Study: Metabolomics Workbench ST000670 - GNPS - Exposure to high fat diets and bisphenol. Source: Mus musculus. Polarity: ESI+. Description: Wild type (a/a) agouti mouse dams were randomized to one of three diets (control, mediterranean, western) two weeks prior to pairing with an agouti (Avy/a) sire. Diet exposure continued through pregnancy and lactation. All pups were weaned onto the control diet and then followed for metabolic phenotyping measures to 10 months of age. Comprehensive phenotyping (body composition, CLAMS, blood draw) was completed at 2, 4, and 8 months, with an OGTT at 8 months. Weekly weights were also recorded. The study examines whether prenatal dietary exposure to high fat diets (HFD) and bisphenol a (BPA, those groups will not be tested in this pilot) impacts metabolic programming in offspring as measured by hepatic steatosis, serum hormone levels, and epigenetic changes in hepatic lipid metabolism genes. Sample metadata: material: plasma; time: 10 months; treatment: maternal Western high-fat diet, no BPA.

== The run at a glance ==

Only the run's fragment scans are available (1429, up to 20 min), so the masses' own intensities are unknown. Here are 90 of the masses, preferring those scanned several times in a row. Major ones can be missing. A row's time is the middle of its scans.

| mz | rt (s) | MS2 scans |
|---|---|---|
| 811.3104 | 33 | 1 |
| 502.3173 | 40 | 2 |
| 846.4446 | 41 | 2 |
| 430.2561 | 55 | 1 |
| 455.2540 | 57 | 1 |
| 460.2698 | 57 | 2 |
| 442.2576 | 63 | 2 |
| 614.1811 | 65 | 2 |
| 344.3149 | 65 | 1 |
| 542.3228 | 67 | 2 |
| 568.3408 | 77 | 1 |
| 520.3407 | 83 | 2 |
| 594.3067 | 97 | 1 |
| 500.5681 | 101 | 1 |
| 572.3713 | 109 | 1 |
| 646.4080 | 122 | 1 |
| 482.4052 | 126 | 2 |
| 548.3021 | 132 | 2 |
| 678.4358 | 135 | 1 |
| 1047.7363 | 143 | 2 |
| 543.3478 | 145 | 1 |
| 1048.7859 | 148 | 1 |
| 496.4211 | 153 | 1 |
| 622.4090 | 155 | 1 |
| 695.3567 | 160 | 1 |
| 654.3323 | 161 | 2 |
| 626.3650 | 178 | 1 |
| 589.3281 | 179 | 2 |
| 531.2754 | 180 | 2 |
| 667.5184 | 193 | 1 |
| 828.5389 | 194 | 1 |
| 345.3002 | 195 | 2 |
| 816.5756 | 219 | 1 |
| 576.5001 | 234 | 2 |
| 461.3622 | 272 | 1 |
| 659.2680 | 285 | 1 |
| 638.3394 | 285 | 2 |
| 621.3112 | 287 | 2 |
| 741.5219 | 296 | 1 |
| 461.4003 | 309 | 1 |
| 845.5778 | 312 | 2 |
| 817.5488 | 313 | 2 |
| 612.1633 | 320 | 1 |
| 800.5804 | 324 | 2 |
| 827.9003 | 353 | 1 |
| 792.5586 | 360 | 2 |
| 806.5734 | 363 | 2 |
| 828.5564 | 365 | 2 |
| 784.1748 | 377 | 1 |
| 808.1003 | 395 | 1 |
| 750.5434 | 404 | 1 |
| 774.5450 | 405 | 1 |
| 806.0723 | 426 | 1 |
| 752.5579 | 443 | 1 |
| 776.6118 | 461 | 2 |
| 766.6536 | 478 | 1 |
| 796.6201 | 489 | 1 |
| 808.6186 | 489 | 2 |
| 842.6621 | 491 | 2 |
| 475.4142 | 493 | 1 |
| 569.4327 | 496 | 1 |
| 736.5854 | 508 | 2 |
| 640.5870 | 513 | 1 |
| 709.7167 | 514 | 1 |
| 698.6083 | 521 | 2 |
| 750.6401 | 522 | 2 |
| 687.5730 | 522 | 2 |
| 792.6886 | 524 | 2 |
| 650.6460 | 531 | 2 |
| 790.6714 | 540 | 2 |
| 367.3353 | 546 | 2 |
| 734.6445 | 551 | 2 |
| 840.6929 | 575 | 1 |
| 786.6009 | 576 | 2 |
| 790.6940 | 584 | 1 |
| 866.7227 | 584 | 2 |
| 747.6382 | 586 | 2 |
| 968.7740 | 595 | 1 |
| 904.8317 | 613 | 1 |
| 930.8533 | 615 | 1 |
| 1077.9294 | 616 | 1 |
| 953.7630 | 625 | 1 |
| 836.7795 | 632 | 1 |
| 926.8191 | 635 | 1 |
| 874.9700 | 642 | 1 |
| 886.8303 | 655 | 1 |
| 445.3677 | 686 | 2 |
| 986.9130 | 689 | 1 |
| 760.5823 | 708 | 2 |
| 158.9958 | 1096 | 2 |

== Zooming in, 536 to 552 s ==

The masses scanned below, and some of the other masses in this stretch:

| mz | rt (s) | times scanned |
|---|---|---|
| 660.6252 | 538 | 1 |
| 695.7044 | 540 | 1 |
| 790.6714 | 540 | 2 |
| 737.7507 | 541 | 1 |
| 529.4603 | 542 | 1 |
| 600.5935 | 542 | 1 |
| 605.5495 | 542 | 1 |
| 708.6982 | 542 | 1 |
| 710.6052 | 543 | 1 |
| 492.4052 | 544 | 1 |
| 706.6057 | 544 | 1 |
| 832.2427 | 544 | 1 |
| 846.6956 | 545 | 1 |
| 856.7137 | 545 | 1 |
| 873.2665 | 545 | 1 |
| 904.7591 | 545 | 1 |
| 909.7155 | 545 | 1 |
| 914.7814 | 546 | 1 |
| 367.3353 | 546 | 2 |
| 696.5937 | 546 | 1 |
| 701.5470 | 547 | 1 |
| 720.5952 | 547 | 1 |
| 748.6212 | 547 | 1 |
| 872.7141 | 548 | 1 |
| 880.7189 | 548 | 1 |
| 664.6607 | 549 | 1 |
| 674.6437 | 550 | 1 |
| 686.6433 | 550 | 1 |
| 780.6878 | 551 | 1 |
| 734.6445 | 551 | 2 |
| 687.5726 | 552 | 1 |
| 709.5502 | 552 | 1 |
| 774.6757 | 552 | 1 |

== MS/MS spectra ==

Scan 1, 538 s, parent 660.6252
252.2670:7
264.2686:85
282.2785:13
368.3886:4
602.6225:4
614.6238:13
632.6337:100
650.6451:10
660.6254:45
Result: Tentatively the lipid Cer 41:0;O2 (C41H83NO3, [M+Na]+). Another ion of the same compound would help confirm this.
Assigned peaks: 660.6254 C41H83NNaO3+ (precursor); 632.6337 C40H83NNaO2+ (loss of CO); 614.6238 C40H81NNaO+ (loss of CH2O2); 282.2785 C18H36NO+; 264.2686 C18H34N+

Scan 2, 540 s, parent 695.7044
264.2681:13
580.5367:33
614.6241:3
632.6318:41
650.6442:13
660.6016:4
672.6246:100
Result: Tentative composition C44H91N2O3+. Much of the strong signal is not assigned to this ion.

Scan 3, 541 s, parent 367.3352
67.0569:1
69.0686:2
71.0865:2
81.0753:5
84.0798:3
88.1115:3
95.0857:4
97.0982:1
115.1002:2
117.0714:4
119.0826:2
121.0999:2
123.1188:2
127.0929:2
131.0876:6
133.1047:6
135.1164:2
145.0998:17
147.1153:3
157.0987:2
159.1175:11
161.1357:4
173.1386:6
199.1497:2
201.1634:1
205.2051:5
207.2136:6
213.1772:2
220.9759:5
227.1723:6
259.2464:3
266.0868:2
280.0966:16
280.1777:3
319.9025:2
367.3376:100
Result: Small ions: 159.1175 C12H15+, 135.1164 C10H15+, 95.0857 C7H11+, 88.1115 C5H14N+, 71.0865 C5H11+.

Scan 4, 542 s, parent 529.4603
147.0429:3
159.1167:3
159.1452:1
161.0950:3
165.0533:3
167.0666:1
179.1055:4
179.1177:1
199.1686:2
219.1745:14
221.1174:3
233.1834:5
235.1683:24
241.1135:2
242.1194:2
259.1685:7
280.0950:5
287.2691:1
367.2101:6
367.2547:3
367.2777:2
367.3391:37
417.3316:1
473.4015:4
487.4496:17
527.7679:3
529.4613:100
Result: Precursor loses C2H2O to 487.4496. Small ions: 159.1167 C12H15+.

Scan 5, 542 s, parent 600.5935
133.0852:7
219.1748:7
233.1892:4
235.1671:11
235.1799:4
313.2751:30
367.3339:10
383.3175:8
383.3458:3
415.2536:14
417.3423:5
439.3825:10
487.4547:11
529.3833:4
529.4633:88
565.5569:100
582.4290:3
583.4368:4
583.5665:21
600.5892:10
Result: Ion C37H78NO4+, likely [M+NH4]+ of C37H74O4; structure open.
Assigned peaks: 600.5892 C37H78NO4+ (precursor); 583.5665 C37H75O4+ (loss of NH3); 565.5569 C37H73O3+ (loss of H2O + NH3); 313.2751 C19H37O3+; 233.1892 C16H25O+; 219.1748 C15H23O+

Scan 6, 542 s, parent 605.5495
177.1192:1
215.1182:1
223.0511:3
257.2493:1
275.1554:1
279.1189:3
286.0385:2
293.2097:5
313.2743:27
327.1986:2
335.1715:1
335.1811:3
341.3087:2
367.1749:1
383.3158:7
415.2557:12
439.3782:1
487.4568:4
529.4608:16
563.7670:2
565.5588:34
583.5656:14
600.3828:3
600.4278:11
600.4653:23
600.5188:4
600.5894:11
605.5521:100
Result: Appears at about the same time as scan 5, and the two masses fit one molecule, C37H74O4, as [M+NH4]+ there and [M+Na]+ here. The ion is then C37H74NaO4+.

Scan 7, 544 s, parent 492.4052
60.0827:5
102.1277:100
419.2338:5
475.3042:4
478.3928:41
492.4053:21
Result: Tentative composition C30H54NO4+. A better scan would help confirm this.

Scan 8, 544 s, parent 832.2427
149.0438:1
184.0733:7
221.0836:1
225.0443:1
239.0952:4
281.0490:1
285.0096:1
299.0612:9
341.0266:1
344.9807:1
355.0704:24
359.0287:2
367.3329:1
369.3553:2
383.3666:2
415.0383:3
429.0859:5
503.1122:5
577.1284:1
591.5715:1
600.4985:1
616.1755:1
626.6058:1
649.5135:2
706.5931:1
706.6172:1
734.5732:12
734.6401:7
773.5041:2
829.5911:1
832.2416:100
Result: Reads as siloxane background ion.

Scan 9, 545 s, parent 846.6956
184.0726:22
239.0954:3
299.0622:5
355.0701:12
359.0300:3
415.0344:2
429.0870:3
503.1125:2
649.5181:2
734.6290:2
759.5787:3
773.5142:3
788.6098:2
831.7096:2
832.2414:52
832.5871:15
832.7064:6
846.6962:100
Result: Tentative composition C48H97NO8P+.

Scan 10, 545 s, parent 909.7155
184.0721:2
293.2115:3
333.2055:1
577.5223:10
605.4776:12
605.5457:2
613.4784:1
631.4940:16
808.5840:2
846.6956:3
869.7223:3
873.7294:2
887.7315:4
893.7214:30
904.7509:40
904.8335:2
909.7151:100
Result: The ion is C55H98NaO8+. Another ion of the same compound would help confirm this.

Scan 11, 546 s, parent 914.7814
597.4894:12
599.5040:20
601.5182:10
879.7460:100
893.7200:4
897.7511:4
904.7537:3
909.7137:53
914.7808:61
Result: Tentative composition C57H104NO7+.
Assigned peaks: 914.7808 C57H104NO7+ (precursor); 879.7460 C57H99O6+ (loss of H2O + NH3); 601.5182 C39H69O4+; 599.5040 C39H67O4+; 597.4894 C39H65O4+

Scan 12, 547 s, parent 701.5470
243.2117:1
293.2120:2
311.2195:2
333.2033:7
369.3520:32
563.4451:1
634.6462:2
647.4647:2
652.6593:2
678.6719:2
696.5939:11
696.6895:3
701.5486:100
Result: Ion C45H74NaO4+, likely [M+Na]+ of C45H74O4; structure open. Class: Steroids and steroid derivatives. Another ion of the same compound would help confirm this.
Assigned peaks: 701.5486 C45H74NaO4+ (precursor); 369.3520 C27H45+; 333.2033 C18H30NaO4+; 311.2195 C16H32NaO4+; 293.2120 C18H29O3+

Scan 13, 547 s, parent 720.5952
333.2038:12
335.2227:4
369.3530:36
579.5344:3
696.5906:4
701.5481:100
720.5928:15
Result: Tentative composition C47H78NO4+. Much of the strong signal is not assigned to this ion.

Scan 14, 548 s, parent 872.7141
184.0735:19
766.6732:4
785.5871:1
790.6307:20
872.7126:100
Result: Ion C50H99NO8P+, likely [M+H]+ of C50H98NO8P; structure open. Class: Glycerophospholipids.
Assigned peaks: 872.7126 C50H99NO8P+ (precursor); 790.6307 C44H89NO8P+ (loss of C6H10); 184.0735 C5H15NO4P+

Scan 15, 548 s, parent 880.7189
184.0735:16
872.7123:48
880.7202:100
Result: Tentative composition C52H99NO7P+. A better scan would help confirm this.

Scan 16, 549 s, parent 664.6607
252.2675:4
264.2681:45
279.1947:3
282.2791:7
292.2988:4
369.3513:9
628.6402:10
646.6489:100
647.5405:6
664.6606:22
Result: Level 3: Cer 18:1;O2/25:0 | C43H85NO3 | [M+H]+.
Assigned peaks: 664.6606 C43H86NO3+ (precursor); 646.6489 C43H84NO2+ (loss of H2O); 628.6402 C43H82NO+ (loss of 2 H2O); 282.2791 C18H36NO+; 264.2681 C18H34N+; 252.2675 C17H34N+

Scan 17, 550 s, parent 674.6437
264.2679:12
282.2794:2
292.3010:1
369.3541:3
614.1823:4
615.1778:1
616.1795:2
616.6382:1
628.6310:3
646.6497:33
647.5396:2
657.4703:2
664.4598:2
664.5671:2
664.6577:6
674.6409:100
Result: The ion is C42H85NNaO3+. Another ion of the same compound would help confirm this.
Assigned peaks: 674.6409 C42H85NNaO3+ (precursor); 646.6497 C41H85NNaO2+ (loss of CO); 369.3541 C27H45+; 282.2794 C18H36NO+

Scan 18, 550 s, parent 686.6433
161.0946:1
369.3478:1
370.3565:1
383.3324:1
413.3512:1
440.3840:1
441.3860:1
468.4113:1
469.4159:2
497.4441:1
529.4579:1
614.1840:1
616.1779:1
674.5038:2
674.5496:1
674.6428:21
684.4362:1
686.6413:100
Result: Elutes with scan 16, and the two masses fit one molecule, C43H85NO3, as [M+H]+ there and [M+Na]+ here. [M+Na]+ of Cer 43:1;O2, C43H85NO3. Another ion of the same compound would help confirm this.

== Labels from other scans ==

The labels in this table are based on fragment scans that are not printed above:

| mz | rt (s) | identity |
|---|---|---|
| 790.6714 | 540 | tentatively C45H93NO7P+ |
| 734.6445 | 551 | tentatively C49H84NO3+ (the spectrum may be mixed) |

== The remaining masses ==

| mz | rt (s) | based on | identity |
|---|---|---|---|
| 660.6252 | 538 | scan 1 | tentatively Cer 41:0;O2, C41H83NO3 [M+Na]+ |
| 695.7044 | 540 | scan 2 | tentatively C44H91N2O3+ (the spectrum may be mixed) |
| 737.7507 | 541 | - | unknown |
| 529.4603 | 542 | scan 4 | unknown |
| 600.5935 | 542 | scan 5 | probably C37H74O4 [M+NH4]+ |
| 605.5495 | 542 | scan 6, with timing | probably [M+Na]+ of the molecule that gives 600.5935 (C37H74O4) |
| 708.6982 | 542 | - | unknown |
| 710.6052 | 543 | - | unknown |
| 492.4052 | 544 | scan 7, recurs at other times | tentatively C30H54NO4+ (perhaps background, or a peak's tail) |
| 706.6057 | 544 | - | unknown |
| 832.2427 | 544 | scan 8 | probably a siloxane background ion |
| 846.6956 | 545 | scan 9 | tentatively C48H97NO8P+ |
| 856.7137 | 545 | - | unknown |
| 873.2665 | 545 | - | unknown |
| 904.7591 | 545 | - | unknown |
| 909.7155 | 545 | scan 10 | probably C55H98NaO8+ |
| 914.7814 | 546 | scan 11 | tentatively C57H104NO7+ |
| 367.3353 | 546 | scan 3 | unknown |
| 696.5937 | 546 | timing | probably [M+NH4]+ of the molecule that gives 701.5470 (C45H74O4) |
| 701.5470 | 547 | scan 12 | probably C45H74O4 [M+Na]+ |
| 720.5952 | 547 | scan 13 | tentatively C47H78NO4+ (the spectrum may be mixed) |
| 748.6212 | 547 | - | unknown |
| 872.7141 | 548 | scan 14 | probably C50H98NO8P [M+H]+ |
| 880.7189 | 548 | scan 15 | tentatively C52H99NO7P+ |
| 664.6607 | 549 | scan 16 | Cer 18:1;O2/25:0, C43H85NO3 [M+H]+ |
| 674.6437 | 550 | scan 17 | probably C42H85NNaO3+ |
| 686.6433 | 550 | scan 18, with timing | probably [M+Na]+ of the molecule that gives 664.6607 (Cer 18:1;O2/25:0) |
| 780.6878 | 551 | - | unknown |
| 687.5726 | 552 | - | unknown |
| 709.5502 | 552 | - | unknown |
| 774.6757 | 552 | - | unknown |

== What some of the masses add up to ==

- At 542 s, 2 masses probably come from one molecule, C37H74O4: 600.5935 [M+NH4]+ and 605.5495 [M+Na]+.
- At 547 s, 2 masses probably come from one molecule, C45H74O4: 701.5470 [M+Na]+ and 696.5937 [M+NH4]+.
- At 549 s, 2 masses probably come from one molecule, Cer 18:1;O2/25:0 (C43H85NO3): 664.6607 [M+H]+ and 686.6433 [M+Na]+.